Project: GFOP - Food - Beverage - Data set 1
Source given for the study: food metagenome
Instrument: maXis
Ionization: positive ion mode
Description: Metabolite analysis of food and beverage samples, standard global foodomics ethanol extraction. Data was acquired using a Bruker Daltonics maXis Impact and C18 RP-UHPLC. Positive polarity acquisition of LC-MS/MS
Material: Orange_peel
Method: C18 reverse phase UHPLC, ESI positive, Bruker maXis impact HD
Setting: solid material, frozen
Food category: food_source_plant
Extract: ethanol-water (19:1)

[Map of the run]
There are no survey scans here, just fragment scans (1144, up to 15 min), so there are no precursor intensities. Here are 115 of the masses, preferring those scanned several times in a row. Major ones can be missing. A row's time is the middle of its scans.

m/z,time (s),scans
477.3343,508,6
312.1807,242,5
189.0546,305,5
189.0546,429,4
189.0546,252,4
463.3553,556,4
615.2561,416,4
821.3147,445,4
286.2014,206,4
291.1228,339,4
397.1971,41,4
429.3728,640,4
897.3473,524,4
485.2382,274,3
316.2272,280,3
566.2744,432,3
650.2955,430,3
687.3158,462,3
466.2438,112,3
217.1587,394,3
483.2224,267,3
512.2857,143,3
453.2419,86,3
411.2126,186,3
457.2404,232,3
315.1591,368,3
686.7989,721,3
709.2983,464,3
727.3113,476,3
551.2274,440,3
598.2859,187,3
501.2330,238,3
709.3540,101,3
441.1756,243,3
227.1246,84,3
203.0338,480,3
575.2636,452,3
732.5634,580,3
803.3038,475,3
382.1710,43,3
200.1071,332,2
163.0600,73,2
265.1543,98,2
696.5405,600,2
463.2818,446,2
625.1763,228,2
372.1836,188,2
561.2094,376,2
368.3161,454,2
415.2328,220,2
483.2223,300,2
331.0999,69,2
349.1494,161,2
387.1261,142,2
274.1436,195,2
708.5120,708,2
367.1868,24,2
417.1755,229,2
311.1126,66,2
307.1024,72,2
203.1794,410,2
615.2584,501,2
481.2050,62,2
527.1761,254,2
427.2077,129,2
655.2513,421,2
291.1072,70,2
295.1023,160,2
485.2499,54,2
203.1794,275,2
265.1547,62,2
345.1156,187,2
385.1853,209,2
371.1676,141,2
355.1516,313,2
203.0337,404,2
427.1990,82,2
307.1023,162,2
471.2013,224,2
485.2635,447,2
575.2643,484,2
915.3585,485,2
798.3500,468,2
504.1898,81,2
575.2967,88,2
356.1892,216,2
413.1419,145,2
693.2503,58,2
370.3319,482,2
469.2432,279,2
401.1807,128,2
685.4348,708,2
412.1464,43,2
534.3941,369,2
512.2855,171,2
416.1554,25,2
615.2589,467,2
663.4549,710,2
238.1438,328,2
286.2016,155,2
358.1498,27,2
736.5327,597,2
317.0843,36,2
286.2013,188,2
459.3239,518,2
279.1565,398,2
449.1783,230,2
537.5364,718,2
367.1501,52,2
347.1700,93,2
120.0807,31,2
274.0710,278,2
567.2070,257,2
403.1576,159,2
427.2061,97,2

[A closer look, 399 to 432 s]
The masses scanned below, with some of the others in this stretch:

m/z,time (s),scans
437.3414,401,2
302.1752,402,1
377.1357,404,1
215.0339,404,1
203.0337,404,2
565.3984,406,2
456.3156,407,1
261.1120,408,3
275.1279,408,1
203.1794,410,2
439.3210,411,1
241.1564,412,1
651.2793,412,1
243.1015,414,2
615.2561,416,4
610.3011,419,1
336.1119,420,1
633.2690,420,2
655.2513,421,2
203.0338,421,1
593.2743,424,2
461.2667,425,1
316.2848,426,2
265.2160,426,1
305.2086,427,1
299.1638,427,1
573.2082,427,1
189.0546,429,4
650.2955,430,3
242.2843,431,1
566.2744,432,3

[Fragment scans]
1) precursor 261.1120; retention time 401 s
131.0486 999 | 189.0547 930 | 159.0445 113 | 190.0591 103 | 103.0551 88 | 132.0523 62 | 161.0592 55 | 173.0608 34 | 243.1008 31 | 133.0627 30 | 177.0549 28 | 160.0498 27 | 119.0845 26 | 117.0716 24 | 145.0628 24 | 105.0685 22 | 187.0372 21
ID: C15H17O4+; most likely C15H16O4 as [M+H]+. No structure assigned. Class: Coumarins and derivatives.
Structure candidates, most likely first:
  Meranzin, COc1ccc2ccc(=O)oc2c1CC(O)C(C)(C)O as [M+H-H2O]+, p=13%
  Isomeranzin, COc1ccc2ccc(=O)oc2c1CC(=O)C(C)C as [M+H]+, p=9%
  Meranzin, COc1ccc2ccc(=O)oc2c1CC1OC1(C)C as [M+H]+, p=8%
  other, p=70%
Fragment ions:
  189.0547 C11H9O3+ loss of C4H8O
  161.0592 C10H9O2+
  159.0445 C10H7O2+
  131.0486 C9H7O+
  103.0551 C8H7+

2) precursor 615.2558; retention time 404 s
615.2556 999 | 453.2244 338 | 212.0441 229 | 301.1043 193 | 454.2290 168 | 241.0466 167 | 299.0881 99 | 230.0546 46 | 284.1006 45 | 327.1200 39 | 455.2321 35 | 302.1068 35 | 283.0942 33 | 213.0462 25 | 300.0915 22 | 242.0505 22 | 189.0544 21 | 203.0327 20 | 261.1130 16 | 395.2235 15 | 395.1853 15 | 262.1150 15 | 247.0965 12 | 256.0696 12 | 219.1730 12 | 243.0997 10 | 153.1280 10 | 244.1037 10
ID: C34H40NaO9+; most likely C34H40O9 as [M+Na]+. No structure assigned.
Fragment ions:
  615.2556 precursor
  453.2244 C25H34NaO6+
  395.1853 C24H27O5+
  327.1200 C17H20NaO5+
  301.1043 C15H18NaO5+
  299.0881 C15H16NaO5+
  283.0942 C15H16NaO4+
  241.0466 C12H10NaO4+
  230.0546 C11H11NaO4+•
  212.0441 C11H9NaO3+•
  189.0544 C11H9O3+

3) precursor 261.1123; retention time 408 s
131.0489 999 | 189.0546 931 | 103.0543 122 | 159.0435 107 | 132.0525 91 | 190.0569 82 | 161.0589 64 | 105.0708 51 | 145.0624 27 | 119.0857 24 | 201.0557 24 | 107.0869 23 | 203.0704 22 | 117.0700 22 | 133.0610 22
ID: The ion is C15H17O4+. Class: Coumarins and derivatives.
Fragment ions:
  189.0546 C11H9O3+ loss of C4H8O
  161.0589 C10H9O2+
  159.0435 C10H7O2+
  131.0489 C9H7O+
  105.0708 C8H9+
  103.0543 C8H7+

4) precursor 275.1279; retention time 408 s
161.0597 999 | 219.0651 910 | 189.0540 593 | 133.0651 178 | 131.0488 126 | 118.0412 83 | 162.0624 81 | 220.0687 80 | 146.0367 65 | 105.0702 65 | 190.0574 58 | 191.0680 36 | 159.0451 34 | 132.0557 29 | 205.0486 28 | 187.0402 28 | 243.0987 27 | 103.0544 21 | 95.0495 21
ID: The ion is C16H19O4+. Class: Coumarins and derivatives.
Fragment ions:
  219.0651 C12H11O4+ loss of C4H8
  189.0540 C11H9O3+ loss of C5H10O
  161.0597 C10H9O2+
  133.0651 C9H9O+
  131.0488 C9H7O+
  105.0702 C8H9+

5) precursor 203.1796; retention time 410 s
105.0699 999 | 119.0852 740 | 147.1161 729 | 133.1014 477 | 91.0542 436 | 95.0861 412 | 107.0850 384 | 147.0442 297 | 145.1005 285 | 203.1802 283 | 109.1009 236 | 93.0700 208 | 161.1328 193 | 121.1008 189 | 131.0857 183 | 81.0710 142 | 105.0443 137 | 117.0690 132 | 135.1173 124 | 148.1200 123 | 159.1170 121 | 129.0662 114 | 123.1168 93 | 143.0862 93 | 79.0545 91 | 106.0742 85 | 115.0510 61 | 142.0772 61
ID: The ion is C15H23+.
Fragment ions:
  203.1802 precursor
  161.1328 C12H17+ loss of C3H6
  159.1170 C12H15+ loss of C3H8
  147.1161 C11H15+ loss of C4H8
  145.1005 C11H13+ loss of C4H10
  135.1173 C10H15+ loss of C5H8
  133.1014 C10H13+ loss of C5H10
  131.0857 C10H11+ loss of C5H12
  123.1168 C9H15+ loss of C6H8
  121.1008 C9H13+ loss of C6H10
  119.0852 C9H11+ loss of C6H12
  117.0690 C9H9+ loss of C6H14
  109.1009 C8H13+ loss of C7H10
  107.0850 C8H11+ loss of C7H12
  105.0699 C8H9+ loss of C7H14
  95.0861 C7H11+
  93.0700 C7H9+
  91.0542 C7H7+
  79.0545 C6H7+

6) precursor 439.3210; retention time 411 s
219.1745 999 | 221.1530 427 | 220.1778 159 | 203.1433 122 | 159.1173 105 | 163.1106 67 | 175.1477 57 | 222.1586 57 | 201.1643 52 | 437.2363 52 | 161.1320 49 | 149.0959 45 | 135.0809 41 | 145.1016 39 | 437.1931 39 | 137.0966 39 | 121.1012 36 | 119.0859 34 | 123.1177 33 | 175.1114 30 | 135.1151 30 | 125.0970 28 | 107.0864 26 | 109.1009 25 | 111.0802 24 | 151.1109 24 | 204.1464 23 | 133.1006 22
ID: Tentative composition C29H43O3+.
Fragment ions:
  221.1530 C14H21O2+
  219.1745 C15H23O+
  203.1433 C14H19O+
  201.1643 C15H21+
  175.1477 C13H19+
  161.1320 C12H17+
  159.1173 C12H15+
  149.0959 C10H13O+
  135.0809 C9H11O+

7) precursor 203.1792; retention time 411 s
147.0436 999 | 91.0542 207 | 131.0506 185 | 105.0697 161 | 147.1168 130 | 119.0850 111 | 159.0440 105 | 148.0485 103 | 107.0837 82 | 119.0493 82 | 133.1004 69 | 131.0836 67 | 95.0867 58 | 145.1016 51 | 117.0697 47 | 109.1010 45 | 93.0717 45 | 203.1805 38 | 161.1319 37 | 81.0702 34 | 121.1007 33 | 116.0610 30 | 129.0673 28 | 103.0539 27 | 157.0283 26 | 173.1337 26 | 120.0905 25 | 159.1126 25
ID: Tentative composition C15H23+. Possibly formed in the source. Some main peaks are unassigned, so the spectrum may be mixed.

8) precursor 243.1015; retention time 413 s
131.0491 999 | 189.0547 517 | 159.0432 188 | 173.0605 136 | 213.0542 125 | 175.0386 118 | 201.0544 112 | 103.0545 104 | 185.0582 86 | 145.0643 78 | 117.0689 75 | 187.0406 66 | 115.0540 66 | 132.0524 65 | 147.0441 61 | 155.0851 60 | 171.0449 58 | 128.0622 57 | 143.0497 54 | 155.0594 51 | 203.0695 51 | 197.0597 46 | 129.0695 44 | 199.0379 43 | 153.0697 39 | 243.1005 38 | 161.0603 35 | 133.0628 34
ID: The ion is C15H15O3+. Class: Coumarins and derivatives.
Fragment ions:
  243.1005 precursor
  213.0542 C13H9O3+ loss of C2H6
  203.0695 C12H11O3+ loss of C3H4
  201.0544 C12H9O3+ loss of C3H6
  197.0597 C13H9O2+ loss of C2H6O
  189.0547 C11H9O3+ loss of C4H6
  175.0386 C10H7O3+ loss of C5H8
  173.0605 C11H9O2+ loss of C4H6O
  171.0449 C11H7O2+ loss of C4H8O
  159.0432 C10H7O2+ loss of C5H8O
  155.0851 C12H11+ loss of C3H4O3
  147.0441 C9H7O2+ loss of C6H8O
  145.0643 C10H9O+ loss of C5H6O2
  143.0497 C10H7O+
  131.0491 C9H7O+
  129.0695 C10H9+
  117.0689 C9H9+
  115.0540 C9H7+
  103.0545 C8H7+

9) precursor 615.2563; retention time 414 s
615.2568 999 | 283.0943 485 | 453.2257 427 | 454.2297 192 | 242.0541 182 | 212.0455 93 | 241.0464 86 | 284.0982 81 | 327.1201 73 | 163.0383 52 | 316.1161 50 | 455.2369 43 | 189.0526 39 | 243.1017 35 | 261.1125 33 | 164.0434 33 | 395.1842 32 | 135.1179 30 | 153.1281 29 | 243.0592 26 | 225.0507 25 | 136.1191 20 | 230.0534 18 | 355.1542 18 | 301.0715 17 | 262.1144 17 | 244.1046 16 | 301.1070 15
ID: C34H40NaO9+; most likely C34H40O9 as [M+Na]+. No structure assigned.
Fragment ions:
  615.2568 precursor
  395.1842 C24H27O5+
  327.1201 C17H20NaO5+
  316.1161 C14H20O8+•
  283.0943 C15H16NaO4+
  261.1125 C15H17O4+
  243.1017 C15H15O3+
  242.0541 C12H11NaO4+•
  241.0464 C12H10NaO4+
  189.0526 C9H10NaO3+
  163.0383 C9H7O3+
  153.1281 C10H17O+

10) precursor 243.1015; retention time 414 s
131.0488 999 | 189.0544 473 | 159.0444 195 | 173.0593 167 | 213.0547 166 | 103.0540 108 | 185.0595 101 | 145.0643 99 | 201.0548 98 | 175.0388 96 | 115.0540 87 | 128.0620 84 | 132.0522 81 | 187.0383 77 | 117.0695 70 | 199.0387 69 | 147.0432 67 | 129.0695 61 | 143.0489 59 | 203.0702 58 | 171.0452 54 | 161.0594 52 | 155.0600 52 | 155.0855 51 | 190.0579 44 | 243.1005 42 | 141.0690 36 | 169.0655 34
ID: The ion is C15H15O3+. Class: Coumarins and derivatives.
Fragment ions:
  243.1005 precursor
  213.0547 C13H9O3+ loss of C2H6
  203.0702 C12H11O3+ loss of C3H4
  201.0548 C12H9O3+ loss of C3H6
  199.0387 C12H7O3+ loss of C3H8
  189.0544 C11H9O3+ loss of C4H6
  187.0383 C11H7O3+ loss of C4H8
  185.0595 C12H9O2+ loss of C3H6O
  175.0388 C10H7O3+ loss of C5H8
  173.0593 C11H9O2+ loss of C4H6O
  161.0594 C10H9O2+ loss of C5H6O
  159.0444 C10H7O2+ loss of C5H8O
  155.0855 C12H11+ loss of C3H4O3
  147.0432 C9H7O2+ loss of C6H8O
  145.0643 C10H9O+ loss of C5H6O2
  143.0489 C10H7O+
  131.0488 C9H7O+
  129.0695 C10H9+
  117.0695 C9H9+
  115.0540 C9H7+
  103.0540 C8H7+

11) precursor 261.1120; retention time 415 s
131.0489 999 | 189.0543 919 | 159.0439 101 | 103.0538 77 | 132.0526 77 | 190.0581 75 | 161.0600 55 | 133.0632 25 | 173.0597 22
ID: The ion is C15H17O4+. Class: Coumarins and derivatives.
Fragment ions:
  189.0543 C11H9O3+ loss of C4H8O
  161.0600 C10H9O2+
  159.0439 C10H7O2+
  131.0489 C9H7O+
  103.0538 C8H7+

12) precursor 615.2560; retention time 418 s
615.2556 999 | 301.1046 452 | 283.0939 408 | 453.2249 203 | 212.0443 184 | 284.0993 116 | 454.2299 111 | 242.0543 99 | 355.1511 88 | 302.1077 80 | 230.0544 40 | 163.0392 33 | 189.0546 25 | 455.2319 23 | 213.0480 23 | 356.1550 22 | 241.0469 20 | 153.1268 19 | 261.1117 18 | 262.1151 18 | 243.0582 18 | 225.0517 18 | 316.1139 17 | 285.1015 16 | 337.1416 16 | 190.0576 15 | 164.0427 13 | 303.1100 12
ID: C34H40NaO9+; most likely C34H40O9 as [M+Na]+. No structure assigned.
Fragment ions:
  615.2556 precursor
  453.2249 C25H34NaO6+
  355.1511 C19H24NaO5+
  301.1046 C15H18NaO5+
  283.0939 C15H16NaO4+
  242.0543 C12H11NaO4+•
  241.0469 C12H10NaO4+
  212.0443 C11H9NaO3+•
  189.0546 C11H9O3+
  163.0392 C9H7O3+
  153.1268 C10H17O+

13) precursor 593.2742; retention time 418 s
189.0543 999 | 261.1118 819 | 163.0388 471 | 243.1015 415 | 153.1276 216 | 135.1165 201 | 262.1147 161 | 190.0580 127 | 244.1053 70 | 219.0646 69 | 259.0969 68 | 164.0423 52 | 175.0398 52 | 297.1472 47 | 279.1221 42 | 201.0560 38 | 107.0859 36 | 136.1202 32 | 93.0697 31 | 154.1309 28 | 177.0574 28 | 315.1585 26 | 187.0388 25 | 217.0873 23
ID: Tentative composition C34H41O9+.
Fragment ions:
  279.1221 C15H19O5+
  261.1118 C15H17O4+
  259.0969 C15H15O4+
  243.1015 C15H15O3+
  219.0646 C12H11O4+
  189.0543 C11H9O3+
  175.0398 C10H7O3+
  163.0388 C9H7O3+
  153.1276 C10H17O+
  135.1165 C10H15+

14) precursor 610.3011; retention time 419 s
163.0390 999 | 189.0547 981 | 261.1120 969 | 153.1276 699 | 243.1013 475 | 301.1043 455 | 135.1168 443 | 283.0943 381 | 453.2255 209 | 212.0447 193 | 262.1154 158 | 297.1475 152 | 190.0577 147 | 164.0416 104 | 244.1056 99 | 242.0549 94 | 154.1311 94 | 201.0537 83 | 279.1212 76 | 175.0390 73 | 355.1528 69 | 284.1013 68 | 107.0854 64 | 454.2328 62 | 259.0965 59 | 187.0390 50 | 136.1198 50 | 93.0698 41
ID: This mass peaks at the same time as that of scan 2, and the two masses fit one molecule, C34H40O9, as [M+Na]+ there and [M+NH4]+ here. The ion is then C34H44NO9+.
Fragment ions:
  453.2255 C27H33O6+
  355.1528 C21H23O5+
  297.1475 C19H21O3+
  261.1120 C15H17O4+
  259.0965 C15H15O4+
  243.1013 C15H15O3+
  201.0537 C12H9O3+
  189.0547 C11H9O3+
  187.0390 C11H7O3+
  175.0390 C10H7O3+
  163.0390 C9H7O3+
  153.1276 C10H17O+
  135.1168 C10H15+
  107.0854 C8H11+
  93.0698 C7H9+

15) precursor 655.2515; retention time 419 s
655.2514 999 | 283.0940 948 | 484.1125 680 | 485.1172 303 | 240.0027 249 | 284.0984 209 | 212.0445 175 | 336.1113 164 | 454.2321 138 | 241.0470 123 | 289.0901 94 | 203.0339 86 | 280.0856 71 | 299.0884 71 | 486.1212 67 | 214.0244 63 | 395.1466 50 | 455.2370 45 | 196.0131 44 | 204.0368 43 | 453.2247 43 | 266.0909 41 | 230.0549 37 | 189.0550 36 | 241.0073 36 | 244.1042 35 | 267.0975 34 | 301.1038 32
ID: C36H40NaO10+; most likely C36H40O10 as [M+Na]+. No structure assigned.
Structure candidates for C36H40O10 [M+Na]+, most likely first:
  COc1ccc2ccc(=O)oc2c1CC1OC2(C=Cc3c(cc4occc4c3OCC=C(C)CCC(O)C(C)(C)O)O2)OC1(C)C (in silico), p=15%
  other, p=85%
Fragment ions:
  655.2514 precursor
  484.1125 C26H21NaO8+•
  453.2247 C25H34NaO6+
  395.1466 C21H24NaO6+
  336.1113 C22H17NaO2+•
  299.0884 C15H16NaO5+
  289.0901 C10H18NaO8+
  283.0940 C15H16NaO4+
  241.0470 C12H10NaO4+
  212.0445 C11H9NaO3+•
  203.0339 C11H7O4+

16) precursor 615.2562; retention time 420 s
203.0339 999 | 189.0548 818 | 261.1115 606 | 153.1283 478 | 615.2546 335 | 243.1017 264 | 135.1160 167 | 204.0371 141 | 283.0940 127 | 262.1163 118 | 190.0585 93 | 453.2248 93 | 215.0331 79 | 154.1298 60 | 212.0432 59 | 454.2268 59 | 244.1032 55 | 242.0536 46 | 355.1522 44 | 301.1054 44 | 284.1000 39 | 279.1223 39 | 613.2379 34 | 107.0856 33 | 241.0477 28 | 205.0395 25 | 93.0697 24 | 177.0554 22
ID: C34H40NaO9+; most likely C34H40O9 as [M+Na]+. No structure assigned. A better scan would help confirm this.
Fragment ions:
  615.2546 precursor
  453.2248 C25H34NaO6+
  355.1522 C19H24NaO5+
  301.1054 C15H18NaO5+
  283.0940 C15H16NaO4+
  261.1115 C15H17O4+
  243.1017 C15H15O3+
  215.0331 C12H7O4+
  203.0339 C11H7O4+
  189.0548 C11H9O3+
  153.1283 C10H17O+
  135.1160 C10H15+

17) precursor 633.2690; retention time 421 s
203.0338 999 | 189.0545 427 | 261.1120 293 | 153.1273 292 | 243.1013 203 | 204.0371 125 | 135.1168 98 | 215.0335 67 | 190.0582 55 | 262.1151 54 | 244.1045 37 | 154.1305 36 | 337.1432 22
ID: Comes out with scan 15, and together they fit one molecule, C36H40O10, as [M+Na]+ there and [M+H]+ here. So this ion is probably C36H41O10+.
Structure candidates for C36H40O10 [M+H]+, most likely first:
  COc1ccc2ccc(=O)oc2c1CC(O)C(C)(C)OC(CCC(C)=CCOc1c2ccoc2cc2oc(=O)ccc12)C(C)(C)O (in silico), p=13%
  other, p=87%
Fragment ions:
  261.1120 C15H17O4+
  243.1013 C15H15O3+
  215.0335 C12H7O4+
  203.0338 C11H7O4+
  189.0545 C11H9O3+
  153.1273 C10H17O+
  135.1168 C10H15+

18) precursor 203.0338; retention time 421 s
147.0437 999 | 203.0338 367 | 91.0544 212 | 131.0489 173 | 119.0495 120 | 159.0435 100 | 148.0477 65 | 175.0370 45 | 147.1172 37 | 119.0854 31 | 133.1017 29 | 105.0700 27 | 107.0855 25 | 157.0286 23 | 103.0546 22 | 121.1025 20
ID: The ion is C11H7O4+. Class: Coumarins and derivatives.
Fragment ions:
  203.0338 precursor
  159.0435 C10H7O2+ loss of CO2
  147.0437 C9H7O2+ loss of C2O2
  131.0489 C9H7O+ loss of C2O3
  119.0495 C8H7O+ loss of C3O3

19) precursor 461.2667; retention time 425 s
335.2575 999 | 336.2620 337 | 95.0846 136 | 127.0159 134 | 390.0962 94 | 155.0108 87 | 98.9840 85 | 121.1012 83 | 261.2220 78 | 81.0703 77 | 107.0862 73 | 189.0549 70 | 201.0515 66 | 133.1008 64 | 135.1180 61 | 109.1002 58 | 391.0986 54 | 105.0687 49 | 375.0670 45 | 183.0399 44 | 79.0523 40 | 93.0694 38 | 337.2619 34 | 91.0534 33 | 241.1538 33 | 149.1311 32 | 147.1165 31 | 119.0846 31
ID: C23H42O7P+; most likely C23H41O7P as [M+H]+. No structure assigned. Class: Glycerophospholipids.
Structure candidates for C23H41O7P [M+H]+, most likely first:
  CCC=CCC=CCC=CCCCCCCCC(=O)OCC(O)COP(=O)(O)OCC, p=44%
  CCC=CCC=CCC=CCCCCCCCC(=O)OC(CO)COP(=O)(O)OCC (in silico), p=4%
  other, p=52%
Fragment ions:
  335.2575 C21H35O3+
  261.2220 C18H29O+
  201.0515 C5H14O6P+
  189.0549 C11H9O3+
  155.0108 C3H8O5P+
  133.1008 C10H13+
  127.0159 C2H8O4P+
  121.1012 C9H13+
  109.1002 C8H13+
  107.0862 C8H11+
  98.9840 H4O4P+
  95.0846 C7H11+
  81.0703 C6H9+

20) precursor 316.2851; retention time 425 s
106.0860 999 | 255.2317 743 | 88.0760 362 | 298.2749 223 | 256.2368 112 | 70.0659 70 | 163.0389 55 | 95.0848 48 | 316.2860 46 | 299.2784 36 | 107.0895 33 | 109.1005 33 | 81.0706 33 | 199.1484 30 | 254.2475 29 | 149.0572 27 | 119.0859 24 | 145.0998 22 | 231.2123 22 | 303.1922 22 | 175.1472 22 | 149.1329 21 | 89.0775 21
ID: Likely N,N-bis(2-hydroxyethyl)tetradecanamide, CCCCCCCCCCCCCC(=O)N(CCO)CCO or a close isomer (C18H37NO3, [M+H]+). Class: Fatty Acyls.
Fragment ions:
  316.2860 precursor
  255.2317 C16H31O2+ loss of C2H7NO
  106.0860 C4H12NO2+
  95.0848 C7H11+
  88.0760 C4H10NO+
  70.0659 C4H8N+

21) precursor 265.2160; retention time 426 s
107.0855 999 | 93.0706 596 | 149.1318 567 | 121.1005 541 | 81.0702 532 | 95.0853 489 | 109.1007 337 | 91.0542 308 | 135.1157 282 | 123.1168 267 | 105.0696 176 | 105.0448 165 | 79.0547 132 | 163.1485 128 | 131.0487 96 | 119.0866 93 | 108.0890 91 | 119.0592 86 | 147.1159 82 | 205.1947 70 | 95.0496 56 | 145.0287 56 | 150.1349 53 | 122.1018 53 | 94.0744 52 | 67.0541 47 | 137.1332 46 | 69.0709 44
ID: The ion is C17H29O2+.
Fragment ions:
  205.1947 C15H25+ loss of C2H4O2
  163.1485 C12H19+
  149.1318 C11H17+
  147.1159 C11H15+
  137.1332 C10H17+
  123.1168 C9H15+
  121.1005 C9H13+
  109.1007 C8H13+
  107.0855 C8H11+
  105.0696 C8H9+
  95.0853 C7H11+
  95.0496 C6H7O+
  93.0706 C7H9+
  91.0542 C7H7+
  81.0702 C6H9+
  79.0547 C6H7+
  67.0541 C5H7+

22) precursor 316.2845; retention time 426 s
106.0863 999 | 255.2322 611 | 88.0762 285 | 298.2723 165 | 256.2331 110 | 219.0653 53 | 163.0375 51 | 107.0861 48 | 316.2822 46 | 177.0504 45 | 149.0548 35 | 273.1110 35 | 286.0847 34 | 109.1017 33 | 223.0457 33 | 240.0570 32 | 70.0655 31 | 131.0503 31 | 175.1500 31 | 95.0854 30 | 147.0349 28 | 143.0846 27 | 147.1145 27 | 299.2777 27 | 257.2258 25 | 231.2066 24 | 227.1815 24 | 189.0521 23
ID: Likely N,N-bis(2-hydroxyethyl)tetradecanamide, CCCCCCCCCCCCCC(=O)N(CCO)CCO or a close isomer (C18H37NO3, [M+H]+). Class: Fatty Acyls.
Fragment ions:
  316.2822 precursor
  255.2322 C16H31O2+ loss of C2H7NO
  107.0861 C8H11+
  106.0863 C4H12NO2+
  88.0762 C4H10NO+

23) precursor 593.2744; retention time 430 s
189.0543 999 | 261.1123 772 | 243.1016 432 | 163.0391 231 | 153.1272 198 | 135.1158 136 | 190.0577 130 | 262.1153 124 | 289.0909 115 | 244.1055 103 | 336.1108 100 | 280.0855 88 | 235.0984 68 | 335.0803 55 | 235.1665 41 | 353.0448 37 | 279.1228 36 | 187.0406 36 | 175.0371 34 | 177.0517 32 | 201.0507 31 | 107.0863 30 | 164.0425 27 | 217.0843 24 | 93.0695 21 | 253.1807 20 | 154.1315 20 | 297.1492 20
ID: Tentative composition C34H41O9+.
Fragment ions:
  289.0909 C12H17O8+
  261.1123 C15H17O4+
  243.1016 C15H15O3+
  189.0543 C11H9O3+
  163.0391 C9H7O3+
  153.1272 C10H17O+
  135.1158 C10H15+

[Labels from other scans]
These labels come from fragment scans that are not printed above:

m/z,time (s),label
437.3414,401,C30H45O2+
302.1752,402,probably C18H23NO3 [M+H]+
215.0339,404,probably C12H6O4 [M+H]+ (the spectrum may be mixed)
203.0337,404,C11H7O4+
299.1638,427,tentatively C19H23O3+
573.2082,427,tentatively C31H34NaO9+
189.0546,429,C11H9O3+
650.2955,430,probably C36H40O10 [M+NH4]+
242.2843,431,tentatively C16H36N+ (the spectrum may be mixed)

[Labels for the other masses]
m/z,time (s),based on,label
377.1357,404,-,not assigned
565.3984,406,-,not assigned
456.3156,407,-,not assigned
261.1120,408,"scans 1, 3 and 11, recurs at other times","probably C15H16O4 [M+H]+ (perhaps background, or a peak's tail)"
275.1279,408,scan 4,C16H19O4+
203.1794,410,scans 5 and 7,C15H23+
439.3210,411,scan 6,tentatively C29H43O3+
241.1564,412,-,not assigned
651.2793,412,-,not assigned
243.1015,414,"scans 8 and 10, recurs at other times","C15H15O3+ (perhaps background, or a peak's tail)"
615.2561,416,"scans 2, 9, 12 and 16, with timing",probably [M+Na]+ of the molecule that gives 610.3011 (C34H40O9)
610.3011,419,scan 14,probably C34H40O9 [M+NH4]+
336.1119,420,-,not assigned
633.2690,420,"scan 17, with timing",probably [M+H]+ of the molecule that gives 655.2513 (C36H40O10)
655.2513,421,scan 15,probably C36H40O10 [M+Na]+
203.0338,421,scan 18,C11H7O4+
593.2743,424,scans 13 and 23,tentatively C34H41O9+
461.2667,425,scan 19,probably C23H41O7P [M+H]+
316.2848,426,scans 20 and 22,"likely N,N-bis(2-hydroxyethyl)tetradecanamide or an isomer, C18H37NO3 [M+H]+, usually a lab contaminant"
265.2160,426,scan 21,C17H29O2+
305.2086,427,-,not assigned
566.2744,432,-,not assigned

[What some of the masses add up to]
- At 419 s, 2 masses probably come from one molecule, C34H40O9: 610.3011 [M+NH4]+ and 615.2561 [M+Na]+.
- At 421 s, 2 masses probably come from one molecule, C36H40O10: 655.2513 [M+Na]+ and 633.2690 [M+H]+.